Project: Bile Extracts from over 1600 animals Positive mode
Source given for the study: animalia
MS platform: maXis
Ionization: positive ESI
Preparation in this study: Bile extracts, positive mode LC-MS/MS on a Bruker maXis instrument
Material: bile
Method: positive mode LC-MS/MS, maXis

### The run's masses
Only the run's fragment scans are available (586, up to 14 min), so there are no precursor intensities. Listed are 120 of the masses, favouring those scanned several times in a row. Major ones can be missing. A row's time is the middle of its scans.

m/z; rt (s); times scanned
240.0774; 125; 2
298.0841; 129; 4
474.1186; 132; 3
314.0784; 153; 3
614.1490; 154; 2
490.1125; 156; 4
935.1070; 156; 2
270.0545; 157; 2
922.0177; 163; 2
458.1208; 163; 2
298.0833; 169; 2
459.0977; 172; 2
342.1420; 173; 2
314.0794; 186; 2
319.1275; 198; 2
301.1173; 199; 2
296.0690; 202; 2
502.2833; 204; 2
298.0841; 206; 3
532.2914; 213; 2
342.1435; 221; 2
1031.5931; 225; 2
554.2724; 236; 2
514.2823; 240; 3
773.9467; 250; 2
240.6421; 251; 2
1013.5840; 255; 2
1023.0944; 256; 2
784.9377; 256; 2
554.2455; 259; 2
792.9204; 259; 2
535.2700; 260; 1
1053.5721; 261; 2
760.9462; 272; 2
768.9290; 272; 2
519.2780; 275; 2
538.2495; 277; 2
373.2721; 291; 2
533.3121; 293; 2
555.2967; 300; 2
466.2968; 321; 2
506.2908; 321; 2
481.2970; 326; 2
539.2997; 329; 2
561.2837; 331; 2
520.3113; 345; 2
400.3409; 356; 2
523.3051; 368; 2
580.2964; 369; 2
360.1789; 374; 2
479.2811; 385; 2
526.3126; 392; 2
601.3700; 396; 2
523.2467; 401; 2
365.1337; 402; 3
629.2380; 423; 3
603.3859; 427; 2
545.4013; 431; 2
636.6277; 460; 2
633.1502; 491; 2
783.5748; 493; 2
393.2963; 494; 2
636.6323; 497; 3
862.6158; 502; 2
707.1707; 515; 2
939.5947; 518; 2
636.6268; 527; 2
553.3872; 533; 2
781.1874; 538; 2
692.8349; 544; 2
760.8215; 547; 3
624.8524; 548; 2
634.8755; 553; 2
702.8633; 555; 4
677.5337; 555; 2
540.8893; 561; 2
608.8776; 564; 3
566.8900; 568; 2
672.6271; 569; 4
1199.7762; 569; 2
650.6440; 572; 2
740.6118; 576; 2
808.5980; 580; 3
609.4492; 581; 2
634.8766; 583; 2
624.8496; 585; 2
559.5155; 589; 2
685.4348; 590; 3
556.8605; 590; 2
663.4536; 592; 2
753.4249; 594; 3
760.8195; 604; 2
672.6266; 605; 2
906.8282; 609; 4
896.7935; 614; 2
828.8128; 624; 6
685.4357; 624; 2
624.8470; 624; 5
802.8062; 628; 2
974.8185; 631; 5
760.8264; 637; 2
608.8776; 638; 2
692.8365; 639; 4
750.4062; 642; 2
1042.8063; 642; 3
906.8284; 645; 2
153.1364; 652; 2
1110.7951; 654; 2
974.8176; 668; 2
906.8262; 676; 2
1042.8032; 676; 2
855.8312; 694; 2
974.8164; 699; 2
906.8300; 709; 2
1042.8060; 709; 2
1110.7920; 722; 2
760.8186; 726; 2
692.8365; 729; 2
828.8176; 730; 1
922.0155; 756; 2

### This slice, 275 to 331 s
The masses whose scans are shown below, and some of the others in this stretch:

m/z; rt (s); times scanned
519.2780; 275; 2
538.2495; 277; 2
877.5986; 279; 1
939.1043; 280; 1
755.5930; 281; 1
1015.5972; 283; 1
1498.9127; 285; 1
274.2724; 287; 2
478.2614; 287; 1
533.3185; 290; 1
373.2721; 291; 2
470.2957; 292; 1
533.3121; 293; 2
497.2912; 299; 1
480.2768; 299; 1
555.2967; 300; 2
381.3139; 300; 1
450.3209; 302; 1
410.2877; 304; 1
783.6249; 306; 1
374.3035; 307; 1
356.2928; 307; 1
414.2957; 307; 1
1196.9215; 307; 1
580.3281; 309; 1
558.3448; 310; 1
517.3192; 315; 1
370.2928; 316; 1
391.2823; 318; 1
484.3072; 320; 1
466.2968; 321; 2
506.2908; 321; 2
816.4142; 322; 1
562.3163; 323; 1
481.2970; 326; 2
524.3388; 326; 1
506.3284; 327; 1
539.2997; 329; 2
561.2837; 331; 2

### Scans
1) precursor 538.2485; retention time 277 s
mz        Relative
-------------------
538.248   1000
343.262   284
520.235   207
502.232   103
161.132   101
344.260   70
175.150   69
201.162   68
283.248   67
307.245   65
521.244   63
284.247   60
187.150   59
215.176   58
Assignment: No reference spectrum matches. Formula: undetermined. Precursor loses H2O to 520.235.

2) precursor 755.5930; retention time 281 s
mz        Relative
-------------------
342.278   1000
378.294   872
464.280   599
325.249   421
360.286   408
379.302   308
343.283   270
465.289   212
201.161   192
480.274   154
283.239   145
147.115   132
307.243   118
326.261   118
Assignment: Composition C46H79N2O6+; not identified further. Likely class: Steroids and steroid derivatives.
Fragment ions:
- 147.115: C11H15+
- 201.161: C15H21+
- 342.278: C23H36NO+
- 360.286: C23H38NO2+
- 379.302: C20H43O6+
- 465.289: C25H41N2O6+

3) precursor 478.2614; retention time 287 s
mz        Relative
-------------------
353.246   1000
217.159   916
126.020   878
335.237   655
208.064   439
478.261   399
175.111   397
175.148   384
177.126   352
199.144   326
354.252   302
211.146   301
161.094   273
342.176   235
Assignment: Ion C26H40NO5S+, likely [M+H]+ of C26H39NO5S; structure open.
Structure candidates, most likely first:
- CC(CCC(=O)NCCS(=O)(=O)O)C1CCC2C3C=CC4=CC(=O)CCC4(C)C3CCC12C as [M+H]+ (in silico): 17%
- CC(CCC(=O)NCCS(=O)(=O)O)C1CCC2C3C(O)CC4=CC(=O)CCC4(C)C3CCC12C as [M+H-H2O]+: 6%
- something else: 77%
Fragment ions:
- 126.020: C2H8NO3S+
- 161.094: C11H13O+
- 175.111: C12H15O+
- 175.148: C13H19+
- 177.126: C12H17O+
- 208.064: C7H14NO4S+
- 211.146: C16H19+
- 478.261: precursor

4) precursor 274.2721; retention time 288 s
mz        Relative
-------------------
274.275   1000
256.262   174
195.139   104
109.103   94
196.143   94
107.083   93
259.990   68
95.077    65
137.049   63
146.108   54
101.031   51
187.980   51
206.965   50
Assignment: Ion formula probably C16H36NO2+. A better scan would help confirm this.

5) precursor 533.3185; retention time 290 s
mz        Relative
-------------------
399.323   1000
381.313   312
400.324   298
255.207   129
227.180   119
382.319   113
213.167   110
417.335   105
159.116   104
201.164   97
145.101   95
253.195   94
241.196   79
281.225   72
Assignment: Ion C27H49O8S+, likely [M+H]+ of C27H48O8S; structure open.
Structure candidates for C27H48O8S [M+H]+, most likely first:
- 5b-Cyprinol sulfate, CC(CCCC(CO)COS(=O)(=O)O)C1CCC2C3C(O)CC4CC(O)CCC4(C)C3CC(O)C12C: 25%
- CC(CCCC(CO)CO)C1CCC2C3C(O)CC4CC(OS(=O)(=O)O)CCC4(C)C3CC(O)C12C: 9%
- CC(CO)C(CCC(C)C1CCC2C3C(O)CC4CC(O)CCC4(C)C3CC(O)C12C)OS(=O)(=O)O (in silico): 3%
- something else: 63%
Fragment ions:
- 145.101: C11H13+
- 159.116: C12H15+
- 213.167: C13H25S+
- 255.207: C19H27+
- 281.225: C21H29+
- 381.313: C24H45OS+ (C3H4O7 lost)
- 399.323: C24H47O2S+ (C3H2O6 lost)
- 417.335: C24H49O3S+ (C3O5 lost)

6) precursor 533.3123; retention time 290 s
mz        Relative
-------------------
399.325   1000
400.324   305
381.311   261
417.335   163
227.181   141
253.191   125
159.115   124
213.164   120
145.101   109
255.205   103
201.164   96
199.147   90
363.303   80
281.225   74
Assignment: Ion C27H49O8S+, likely [M+H]+ of C27H48O8S; structure open. Likely class: Steroids and steroid derivatives.
Structure candidates for C27H48O8S [M+H]+, most likely first:
- 5b-Cyprinol sulfate, CC(CCCC(CO)COS(=O)(=O)O)C1CCC2C3C(O)CC4CC(O)CCC4(C)C3CC(O)C12C: 25%
- CC(CCCC(CO)CO)C1CCC2C3C(O)CC4CC(OS(=O)(=O)O)CCC4(C)C3CC(O)C12C: 9%
- CC(CO)C(CCC(C)C1CCC2C3C(O)CC4CC(O)CCC4(C)C3CC(O)C12C)OS(=O)(=O)O (in silico): 3%
- something else: 63%
Fragment ions:
- 145.101: C11H13+
- 159.115: C12H15+
- 199.147: C15H19+
- 253.191: C19H25+
- 281.225: C21H29+
- 363.303: C24H43S+ (C3H6O8 lost)
- 399.325: C24H47O2S+ (C3H2O6 lost)
- 417.335: C24H49O3S+ (C3O5 lost)

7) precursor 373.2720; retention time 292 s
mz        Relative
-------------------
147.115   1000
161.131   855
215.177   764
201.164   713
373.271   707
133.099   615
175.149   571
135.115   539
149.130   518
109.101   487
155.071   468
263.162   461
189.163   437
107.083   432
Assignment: Level 2: C24H40O5 | [M+H-2H2O]+ | CC(CC(O)C(=O)O)C1CCC2C3C(O)CC4CC(O)CCC4(C)C3CCC12C.
Fragment ions:
- 107.083: C8H11+
- 109.101: C8H13+
- 133.099: C10H13+
- 135.115: C10H15+
- 147.115: C11H15+
- 149.130: C11H17+
- 155.071: C8H11O3+
- 161.131: C12H17+
- 175.149: C13H19+ (C11H18O3 lost)
- 189.163: C14H21+ (C10H16O3 lost)
- 201.164: C15H21+ (C9H16O3 lost)
- 215.177: C16H23+ (C8H14O3 lost)
- 263.162: C16H23O3+ (C8H14 lost)
- 373.271: precursor

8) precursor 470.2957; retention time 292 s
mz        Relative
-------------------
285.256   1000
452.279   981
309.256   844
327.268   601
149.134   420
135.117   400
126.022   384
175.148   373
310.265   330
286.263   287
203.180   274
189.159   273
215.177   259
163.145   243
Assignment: Ion C25H44NO5S+, likely [M+H]+ of C25H43NO5S; structure open. Likely class: Steroids and steroid derivatives.
Structure candidates for C25H43NO5S [M+H]+, most likely first:
- CC(CC(=O)NCCS(=O)(=O)O)C1CCC2C3CCC4CC(O)CCC4(C)C3CCC12C (in silico): 17%
- CC12CCC3C(C(O)CC4CCCCC43C)C1CCC2CCCC(=O)NCCS(=O)(=O)O: 3%
- something else: 80%
Fragment ions:
- 126.022: C2H8NO3S+
- 135.117: C10H15+
- 149.134: C11H17+
- 175.148: C13H19+
- 215.177: C16H23+
- 285.256: C21H33+ (C4H11NO5S lost)
- 309.256: C23H33+
- 452.279: C25H42NO4S+ (H2O lost)

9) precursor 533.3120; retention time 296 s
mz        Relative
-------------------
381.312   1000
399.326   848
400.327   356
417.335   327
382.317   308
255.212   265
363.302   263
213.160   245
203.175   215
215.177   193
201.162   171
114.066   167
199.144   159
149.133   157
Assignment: C27H48O8S, [M+H]+: CC(CCCC(C)(O)COS(=O)(=O)O)C1CCC2C3C(O)CC4CC(O)CCC4(C)C3CC(O)C12C or an isomer (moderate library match).
Fragment ions:
- 149.133: C11H17+
- 201.162: C15H21+
- 215.177: C16H23+
- 381.312: C24H45OS+ (C3H4O7 lost)
- 399.326: C24H47O2S+ (C3H2O6 lost)
- 417.335: C24H49O3S+ (C3O5 lost)

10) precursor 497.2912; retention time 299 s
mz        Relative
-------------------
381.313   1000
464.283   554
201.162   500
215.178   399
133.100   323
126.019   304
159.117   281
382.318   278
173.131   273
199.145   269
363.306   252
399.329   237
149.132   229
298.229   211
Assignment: Composition C27H45O6S+; not identified further.
Fragment ions:
- 133.100: C10H13+
- 149.132: C11H17+
- 159.117: C12H15+
- 173.131: C13H17+
- 199.145: C15H19+
- 201.162: C15H21+
- 215.178: C16H23+
- 381.313: C24H45OS+ (C3O5 lost)

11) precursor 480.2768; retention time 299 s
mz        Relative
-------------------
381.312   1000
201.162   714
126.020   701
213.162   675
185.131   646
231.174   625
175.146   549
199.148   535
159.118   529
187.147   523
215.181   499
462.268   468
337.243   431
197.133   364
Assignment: Composition C26H42NO5S+; not identified further.
Fragment ions:
- 159.118: C9H19S+
- 175.146: C13H19+
- 185.131: C14H17+
- 187.147: C14H19+
- 199.148: C15H19+
- 201.162: C15H21+
- 213.162: C16H21+
- 462.268: C26H40NO4S+ (H2O lost)

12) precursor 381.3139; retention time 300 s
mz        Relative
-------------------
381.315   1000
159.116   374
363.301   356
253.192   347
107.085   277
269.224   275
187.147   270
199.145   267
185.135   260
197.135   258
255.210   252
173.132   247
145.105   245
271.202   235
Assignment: Ion formula probably C27H41O+.
Fragment ions:
- 107.085: C8H11+
- 159.116: C12H15+
- 173.132: C13H17+
- 187.147: C14H19+ (C13H22O lost)
- 199.145: C15H19+ (C12H22O lost)
- 253.192: C19H25+ (C8H16O lost)
- 255.210: C19H27+ (C8H14O lost)
- 269.224: C20H29+ (C7H12O lost)
- 271.202: C19H27O+ (C8H14 lost)
- 363.301: C27H39+ (H2O lost)
- 381.315: precursor

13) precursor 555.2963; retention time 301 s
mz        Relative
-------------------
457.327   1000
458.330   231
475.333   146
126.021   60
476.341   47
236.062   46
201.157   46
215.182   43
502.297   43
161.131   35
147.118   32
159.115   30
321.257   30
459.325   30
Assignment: Ion C27H48NaO8S+, likely [M+Na]+ of C27H48O8S; structure open.
Structure candidates for C27H48O8S [M+Na]+, most likely first:
- CC(CO)C(CCC(C)C1CCC2C3C(O)CC4CC(O)CCC4(C)C3CC(O)C12C)OS(=O)(=O)O (in silico): 7%
- CC(CCCC(CO)CO)C1CCC2C3C(O)CC4CC(OS(=O)(=O)O)CCC4(C)C3CC(O)C12C: 3%
- something else: 90%
Fragment ions:
- 215.182: C13H27S+
- 457.327: C27H46NaO4+ (H2O4S lost)
- 475.333: C27H48NaO5+ (SO3 lost)

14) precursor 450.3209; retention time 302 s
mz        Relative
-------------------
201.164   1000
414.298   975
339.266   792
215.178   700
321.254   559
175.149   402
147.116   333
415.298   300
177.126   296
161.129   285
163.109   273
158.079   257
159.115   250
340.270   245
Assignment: Likely Glycoursodeoxycholic acid, CC(CCC(=O)NCC(=O)O)C1CCC2C3C(O)CC4CC(O)CCC4(C)C3CCC12C (C26H43NO5, [M+H]+). Likely class: Steroids and steroid derivatives.
Structure candidates for C26H43NO5 [M+H]+, most likely first:
- Glycoursodeoxycholic acid, CC(CCC(=O)NCC(=O)O)C1CCC2C3C(O)CC4CC(O)CCC4(C)C3CCC12C: 83%
- glycodeoxycholic acid, CC(CCC(=O)NCC(=O)O)C1CCC2C3CCC4CC(O)CCC4(C)C3CC(O)C12C: 3%
- something else: 14%
Fragment ions:
- 147.116: C11H15+
- 158.079: C7H12NO3+
- 159.115: C12H15+
- 163.109: C11H15O+
- 175.149: C13H19+
- 177.126: C12H17O+
- 201.164: C15H21+
- 215.178: C16H23+
- 321.254: C24H33+
- 339.266: C24H35O+
- 414.298: C26H40NO3+ (2 H2O lost)

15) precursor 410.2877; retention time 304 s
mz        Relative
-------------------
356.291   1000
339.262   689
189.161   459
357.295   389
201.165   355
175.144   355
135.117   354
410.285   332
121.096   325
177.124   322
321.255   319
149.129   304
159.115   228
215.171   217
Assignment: Ion formula probably C23H40NO5+.
Fragment ions:
- 135.117: C10H15+
- 159.115: C12H15+
- 189.161: C14H21+
- 201.165: C15H21+
- 410.285: precursor

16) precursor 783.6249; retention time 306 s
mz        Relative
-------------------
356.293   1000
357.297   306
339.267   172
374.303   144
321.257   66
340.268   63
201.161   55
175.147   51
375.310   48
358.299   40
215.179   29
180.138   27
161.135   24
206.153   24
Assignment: Composition C48H83N2O6+; not identified further. Likely class: Steroids and steroid derivatives.
Structure candidates for C24H41NO3 [2M+H]+, most likely first:
- CC(CCC(N)=O)C1CCC2C3CC(O)C4CC(O)CCC4(C)C3CCC12C (in silico): 17%
- CC(CCC(N)=O)C1CCC2C3C(O)CC4CC(O)CCC4(C)C3CCC12C: 14%
- something else: 69%
Fragment ions:
- 175.147: C13H19+
- 321.257: C24H33+
- 339.267: C24H35O+
- 356.293: C24H38NO+
- 374.303: C24H40NO2+
- 375.310: C21H43O5+

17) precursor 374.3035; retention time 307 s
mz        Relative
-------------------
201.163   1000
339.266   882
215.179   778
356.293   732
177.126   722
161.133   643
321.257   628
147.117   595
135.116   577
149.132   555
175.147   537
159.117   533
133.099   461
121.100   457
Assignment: Level 3: related to the [M+H-H2O]+ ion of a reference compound, CC(CCC(=O)O)C1CCC2C3CCC4C(O)C(O)CCC4(C)C3CCC12C, with +HN -O (-0.9840 Da). Ion formula C24H40NO2+. Probably O replaced by NH (such as acid to amide); the site is not known. The scaffold is a hypothesis.
Fragment ions:
- 121.100: C9H13+
- 133.099: C10H13+
- 135.116: C10H15+
- 147.117: C11H15+
- 149.132: C11H17+
- 159.117: C12H15+
- 161.133: C12H17+
- 175.147: C13H19+ (C11H21NO2 lost)
- 177.126: C12H17O+ (C12H23NO lost)
- 201.163: C15H21+ (C9H19NO2 lost)
- 215.179: C16H23+ (C8H17NO2 lost)
- 321.257: C24H33+ (2 H2O + NH3 lost)
- 339.266: C24H35O+ (H2O + NH3 lost)
- 356.293: C24H38NO+ (H2O lost)

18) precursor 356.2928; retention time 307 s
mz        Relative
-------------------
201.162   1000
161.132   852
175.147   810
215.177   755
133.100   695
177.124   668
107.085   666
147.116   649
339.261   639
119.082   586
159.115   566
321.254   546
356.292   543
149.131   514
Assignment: Ion C24H38NO+, likely [M+H-2H2O]+ of C24H41NO3; structure open. Likely class: Steroids and steroid derivatives.
Structure candidates, most likely first:
- CC(CCC(N)=O)C1CCC2C3C(O)CC4CC(O)CCC4(C)C3CCC12C as [M+H-2H2O]+: 16%
- CC(CCC(N)=O)C1CCC2C3CC(O)C4CC(O)CCC4(C)C3CCC12C as [M+H-2H2O]+ (in silico): 11%
- CC(CCC(N)=O)C1CCC2C3=CCC4CC(O)CCC4(C)C3CCC21C as [M+H-H2O]+: 10%
- something else: 63%
Fragment ions:
- 107.085: C8H11+
- 133.100: C10H13+
- 147.116: C11H15+
- 149.131: C11H17+
- 159.115: C12H15+ (C12H23NO lost)
- 161.132: C12H17+ (C12H21NO lost)
- 175.147: C13H19+ (C11H19NO lost)
- 201.162: C15H21+ (C9H17NO lost)
- 215.177: C16H23+ (C8H15NO lost)
- 321.254: C24H33+ (H2O + NH3 lost)
- 356.292: precursor

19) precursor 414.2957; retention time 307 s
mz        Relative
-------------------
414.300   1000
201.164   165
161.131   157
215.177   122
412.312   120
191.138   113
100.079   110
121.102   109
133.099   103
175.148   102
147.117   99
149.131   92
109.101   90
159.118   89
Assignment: [M+H-2H2O]+ of C26H43NO5; best candidate, uncertain: Glycoursodeoxycholic acid, CC(CCC(=O)NCC(=O)O)C1CCC2C3C(O)CC4CC(O)CCC4(C)C3CCC12C. A better scan would help confirm this.
Structure candidates for C26H43NO5 [M+H-2H2O]+, most likely first:
- Glycoursodeoxycholic acid, CC(CCC(=O)NCC(=O)O)C1CCC2C3C(O)CC4CC(O)CCC4(C)C3CCC12C: 62%
- Glycohyodeoxycholic acid, CC(CCC(=O)NCC(=O)O)C1CCC2C3CC(O)C4CC(O)CCC4(C)C3CCC12C: 5%
- glycodeoxycholic acid, CC(CCC(=O)NCC(=O)O)C1CCC2C3CCC4CC(O)CCC4(C)C3CC(O)C12C: 4%
- something else: 29%
Fragment ions:
- 109.101: C8H13+
- 121.102: C9H13+
- 133.099: C10H13+
- 147.117: C11H15+
- 149.131: C11H17+
- 159.118: C12H15+
- 161.131: C12H17+
- 175.148: C13H19+
- 201.164: C15H21+
- 215.177: C16H23+ (C10H17NO3 lost)
- 414.300: precursor

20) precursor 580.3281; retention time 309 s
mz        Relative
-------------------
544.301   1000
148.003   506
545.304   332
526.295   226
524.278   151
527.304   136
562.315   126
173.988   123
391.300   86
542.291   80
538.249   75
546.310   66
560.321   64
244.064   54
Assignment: Ion C29H51NNaO7S+, likely [M+Na]+ of C29H51NO7S; structure open.
Fragment ions:
- 244.064: C10H14NO4S+
- 562.315: C29H49NNaO6S+ (H2O lost)

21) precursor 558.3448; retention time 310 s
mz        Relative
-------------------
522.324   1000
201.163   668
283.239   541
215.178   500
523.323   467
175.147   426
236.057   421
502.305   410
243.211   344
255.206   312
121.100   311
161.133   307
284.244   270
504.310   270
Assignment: Appears at about the same time as scan 20, and the two masses fit one molecule, C29H51NO7S, as [M+Na]+ there and [M+H]+ here. So this ion is probably C29H52NO7S+.
Structure candidates for C29H51NO7S [M+H]+, most likely first:
- CC(CCC(O)C(C)C(=O)NCCS(=O)(=O)O)C1CCC2C3C(O)CC4CC(O)CCC4(C)C3CCC12C (in silico): 7%
- CC(CC(O)C(=O)NCCS(=O)(=O)O)C1CCC2C3C(CCC12C)C1(C)CCC(O)CC1CC3(O)C(C)C (in silico): 3%
- something else: 90%
Fragment ions:
- 121.100: C9H13+
- 161.133: C12H17+
- 175.147: C13H19+
- 201.163: C15H21+
- 215.178: C16H23+
- 283.239: C21H31+
- 504.310: C29H46NO4S+ (3 H2O lost)
- 522.324: C29H48NO5S+ (2 H2O lost)

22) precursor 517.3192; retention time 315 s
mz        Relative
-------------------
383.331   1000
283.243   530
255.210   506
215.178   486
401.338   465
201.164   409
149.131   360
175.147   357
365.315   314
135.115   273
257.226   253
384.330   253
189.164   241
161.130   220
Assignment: Ion C27H49O7S+, likely [M+H]+ of C27H48O7S; structure open. Likely class: Steroids and steroid derivatives.
Fragment ions:
- 135.115: C10H15+
- 149.131: C11H17+
- 175.147: C13H19+
- 201.164: C15H21+
- 215.178: C16H23+
- 383.331: C24H47OS+ (C3H2O6 lost)
- 401.338: C24H49O2S+ (C3O5 lost)

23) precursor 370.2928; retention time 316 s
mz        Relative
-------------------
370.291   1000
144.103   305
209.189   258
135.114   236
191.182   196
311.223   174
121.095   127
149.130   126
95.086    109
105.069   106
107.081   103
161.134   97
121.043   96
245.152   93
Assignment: Ion formula probably C21H40NO4+.

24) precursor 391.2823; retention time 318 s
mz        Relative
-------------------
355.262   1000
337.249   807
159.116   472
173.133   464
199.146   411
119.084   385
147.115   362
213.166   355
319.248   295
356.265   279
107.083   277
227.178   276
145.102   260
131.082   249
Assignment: Composition C24H39O4+; not identified further.
Fragment ions:
- 107.083: C8H11+
- 119.084: C9H11+
- 145.102: C11H13+
- 147.115: C11H15+
- 159.116: C12H15+
- 173.133: C13H17+
- 199.146: C15H19+ (C9H20O4 lost)
- 227.178: C17H23+ (C7H16O4 lost)
- 337.249: C24H33O+ (3 H2O lost)
- 355.262: C24H35O2+ (2 H2O lost)

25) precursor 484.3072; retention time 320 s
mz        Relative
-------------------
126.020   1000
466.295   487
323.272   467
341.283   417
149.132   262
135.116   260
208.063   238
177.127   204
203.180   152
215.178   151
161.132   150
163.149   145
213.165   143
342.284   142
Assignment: Taurolithocholic acid, C26H45NO5S, [M+H]+, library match (level 2). SMILES CC(CCC(=O)NCCS(=O)(=O)O)C1CCC2C3CCC4CC(O)CCC4(C)C3CCC12C Alternative with the same formula: CC(CCC(=O)NCCS(=O)(=O)O)C1CCC2C3CCC4CCCCC4(C)C3CC(O)C12C.
Fragment ions:
- 126.020: C2H8NO3S+
- 135.116: C10H15+
- 149.132: C11H17+
- 161.132: C12H17+
- 163.149: C12H19+
- 177.127: C12H17O+
- 208.063: C7H14NO4S+
- 215.178: C16H23+
- 466.295: C26H44NO4S+ (H2O lost)

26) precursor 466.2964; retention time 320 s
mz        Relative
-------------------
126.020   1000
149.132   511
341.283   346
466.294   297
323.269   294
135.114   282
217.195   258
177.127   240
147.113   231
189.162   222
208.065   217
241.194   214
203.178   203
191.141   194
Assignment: Comes out with scan 25, and together they fit one molecule, C26H45NO5S, as [M+H]+ there and [M+H-H2O]+ here. That would make the ion C26H44NO4S+.
Fragment ions:
- 126.020: C2H8NO3S+
- 149.132: C11H17+
- 177.127: C12H17O+
- 189.162: C14H21+
- 191.141: C13H19O+
- 203.178: C15H23+
- 208.065: C7H14NO4S+
- 217.195: C16H25+
- 241.194: C18H25+
- 323.269: C24H35+
- 466.294: precursor

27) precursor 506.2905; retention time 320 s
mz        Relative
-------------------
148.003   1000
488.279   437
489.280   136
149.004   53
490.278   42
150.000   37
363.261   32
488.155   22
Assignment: Appears at about the same time as scan 25, and the two masses fit one molecule, C26H45NO5S, as [M+H]+ there and [M+Na]+ here. That would make the ion C26H45NNaO5S+.
Structure candidates for C26H45NO5S [M+Na]+, most likely first:
- CC(CCC(=O)NCCS(=O)(=O)O)C1CCC2C3C(O)CC4CCCCC4(C)C3CCC12C: 8%
- CC(CCC(=O)NCCS(=O)(=O)O)C1CCC2C3CCC4CC(O)CCC4(C)C3CC(C)C12: 4%
- something else: 88%
Fragment ions:
- 488.279: C26H43NNaO4S+ (H2O lost)

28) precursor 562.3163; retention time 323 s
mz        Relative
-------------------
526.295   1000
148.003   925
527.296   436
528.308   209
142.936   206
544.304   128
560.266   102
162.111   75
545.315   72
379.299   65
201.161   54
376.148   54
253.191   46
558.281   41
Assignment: Ion formula probably C29H49NNaO6S+. Likely class: Steroids and steroid derivatives.
Structure candidates for C29H49NO6S [M+Na]+, most likely first:
- CCC1C(=O)C2C3CCC(C(C)CC(C)C(=O)NCCS(=O)(=O)O)C3(C)CCC2C2(C)CCC(O)CC12: 7%
- CC(C=CCC(C)C1CCC2C3C(O)CC4CC(O)CCC4(C)C3CCC12C)C(=O)NCCS(=O)(=O)O (in silico): 6%
- something else: 87%
Fragment ions:
- 162.111: C7H16NO3+
- 544.304: C29H47NNaO5S+ (H2O lost)

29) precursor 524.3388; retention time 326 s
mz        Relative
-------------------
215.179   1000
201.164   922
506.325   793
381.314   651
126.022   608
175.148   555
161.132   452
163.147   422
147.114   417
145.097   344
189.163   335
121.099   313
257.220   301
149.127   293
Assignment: [M+H-H2O]+ of C29H51NO6S; a weak lead is 3alpha,7alpha-dihydroxy-5beta-cholestan-26-oyl taurine, CC(CCCC(C)C1CCC2C3C(O)CC4CC(O)CCC4(C)C3CCC12C)C(=O)NCCS(=O)(=O)O or something close to it.
Structure candidates for C29H51NO6S [M+H-H2O]+, most likely first:
- 3alpha,7alpha-dihydroxy-5beta-cholestan-26-oyl taurine, CC(CCCC(C)C1CCC2C3C(O)CC4CC(O)CCC4(C)C3CCC12C)C(=O)NCCS(=O)(=O)O: 41%
- something else: 59%
Fragment ions:
- 126.022: C2H8NO3S+
- 147.114: C11H15+
- 161.132: C12H17+
- 163.147: C12H19+
- 175.148: C13H19+
- 189.163: C14H21+
- 506.325: C29H48NO4S+ (H2O lost)

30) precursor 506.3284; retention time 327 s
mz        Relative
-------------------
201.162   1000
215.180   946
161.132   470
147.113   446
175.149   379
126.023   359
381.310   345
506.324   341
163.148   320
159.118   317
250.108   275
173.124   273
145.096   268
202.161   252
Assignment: Comes out with scan 29, and together they fit one molecule, C29H51NO6S, as [M+H-H2O]+ there and [M+H-2H2O]+ here. That would make the ion C29H48NO4S+.
Fragment ions:
- 161.132: C12H17+
- 163.148: C12H19+
- 201.162: C15H21+
- 202.161: C11H24NS+
- 381.310: C27H41O+ (C2H7NO3S lost)
- 506.324: precursor

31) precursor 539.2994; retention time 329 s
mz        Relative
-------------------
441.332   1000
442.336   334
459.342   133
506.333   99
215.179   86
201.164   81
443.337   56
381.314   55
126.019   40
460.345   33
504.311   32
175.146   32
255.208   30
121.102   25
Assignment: Ion C27H48NaO7S+, likely [M+Na]+ of C27H48O7S; structure open.
Fragment ions:
- 441.332: C27H46NaO3+ (H2O4S lost)
- 459.342: C27H48NaO4+ (SO3 lost)

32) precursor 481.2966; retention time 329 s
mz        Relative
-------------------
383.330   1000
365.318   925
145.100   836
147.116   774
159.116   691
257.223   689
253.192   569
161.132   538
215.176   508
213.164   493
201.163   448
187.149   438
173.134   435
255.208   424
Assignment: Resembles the [M+H-H2O]+ spectrum of CARP toxin (CC(CCCC(CO)COS(=O)(=O)O)C1CCC2C3C(O)CC4CC(O)CCC4(C)C3CC(O)C12C, m/z 515.3037); the precursor differs by -H2O2. That gives C27H45O5S+. The link is tentative.
Fragment ions:
- 145.100: C11H13+
- 147.116: C11H15+
- 159.116: C12H15+
- 161.132: C12H17+
- 173.134: C10H21S+
- 201.163: C15H21+
- 215.176: C16H23+
- 253.192: C19H25+
- 255.208: C19H27+
- 257.223: C19H29+
- 365.318: C24H45S+ (C3O5 lost)
- 383.330: C27H43O+ (H2O4S lost)

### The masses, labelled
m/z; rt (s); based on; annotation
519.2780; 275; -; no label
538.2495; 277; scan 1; no label
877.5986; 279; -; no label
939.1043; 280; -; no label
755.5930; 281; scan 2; C46H79N2O6+
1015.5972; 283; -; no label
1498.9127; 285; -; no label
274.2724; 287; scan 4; tentatively C16H36NO2+
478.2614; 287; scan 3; probably C26H39NO5S [M+H]+
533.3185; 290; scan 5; probably C27H48O8S [M+H]+
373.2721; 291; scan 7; putatively CC(CC(O)C(=O)O)C1CCC2C3C(O)CC4CC(O)CCC4(C)C3CCC12C, C24H40O5 [M+H-2H2O]+
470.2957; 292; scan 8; probably C25H43NO5S [M+H]+
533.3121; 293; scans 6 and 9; tentatively CC(CCCC(C)(O)COS(=O)(=O)O)C1CCC2C3C(O)CC4CC(O)CCC4(C)C3CC(O)C12C or an isomer, C27H48O8S [M+H]+
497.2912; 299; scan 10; C27H45O6S+
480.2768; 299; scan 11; C26H42NO5S+
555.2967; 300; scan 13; probably C27H48O8S [M+Na]+
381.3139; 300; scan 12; tentatively C27H41O+
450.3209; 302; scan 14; likely Glycoursodeoxycholic acid, C26H43NO5 [M+H]+
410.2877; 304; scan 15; tentatively C23H40NO5+
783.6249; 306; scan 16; C48H83N2O6+
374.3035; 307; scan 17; C24H40NO2+
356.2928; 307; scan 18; probably C24H41NO3 [M+H-2H2O]+
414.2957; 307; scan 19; tentatively Glycoursodeoxycholic acid, C26H43NO5 [M+H-2H2O]+
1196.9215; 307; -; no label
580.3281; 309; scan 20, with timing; probably [M+Na]+ of the molecule that gives 558.3448 (C29H51NO7S)
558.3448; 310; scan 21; probably C29H51NO7S [M+H]+
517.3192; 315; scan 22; probably C27H48O7S [M+H]+
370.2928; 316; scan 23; tentatively C21H40NO4+
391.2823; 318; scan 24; C24H39O4+
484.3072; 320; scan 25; putatively Taurolithocholic acid or an isomer, C26H45NO5S [M+H]+
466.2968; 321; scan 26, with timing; probably [M+H-H2O]+ of the molecule that gives 484.3072 (putatively Taurolithocholic acid or an isomer)
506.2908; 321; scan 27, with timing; probably [M+Na]+ of the molecule that gives 484.3072 (putatively Taurolithocholic acid or an isomer)
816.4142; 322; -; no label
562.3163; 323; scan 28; tentatively C29H49NNaO6S+
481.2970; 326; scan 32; C27H45O5S+
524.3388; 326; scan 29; tentatively 3alpha,7alpha-dihydroxy-5beta-cholestan-26-oyl taurine or an isomer, C29H51NO6S [M+H-H2O]+
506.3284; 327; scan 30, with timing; probably [M+H-2H2O]+ of the molecule that gives 524.3388 (C29H51NO6S)
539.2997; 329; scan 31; probably C27H48O7S [M+Na]+
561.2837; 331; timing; probably [M+2Na-H]+ of the molecule that gives 539.2997 (C27H48O7S)

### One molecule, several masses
- At 310 s, 2 masses probably come from one molecule, C29H51NO7S: 558.3448 [M+H]+ and 580.3281 [M+Na]+.
- At 320 s, 3 masses probably come from one molecule, putatively Taurolithocholic acid or an isomer (C26H45NO5S): 484.3072 [M+H]+, 506.2908 [M+Na]+ and 466.2968 [M+H-H2O]+.
- At 326 s, 2 masses probably come from one molecule, tentatively 3alpha,7alpha-dihydroxy-5beta-cholestan-26-oyl taurine or an isomer (C29H51NO6S): 524.3388 [M+H-H2O]+ and 506.3284 [M+H-2H2O]+.
- At 329 s, 2 masses probably come from one molecule, C27H48O7S: 539.2997 [M+Na]+ and 561.2837 [M+2Na-H]+.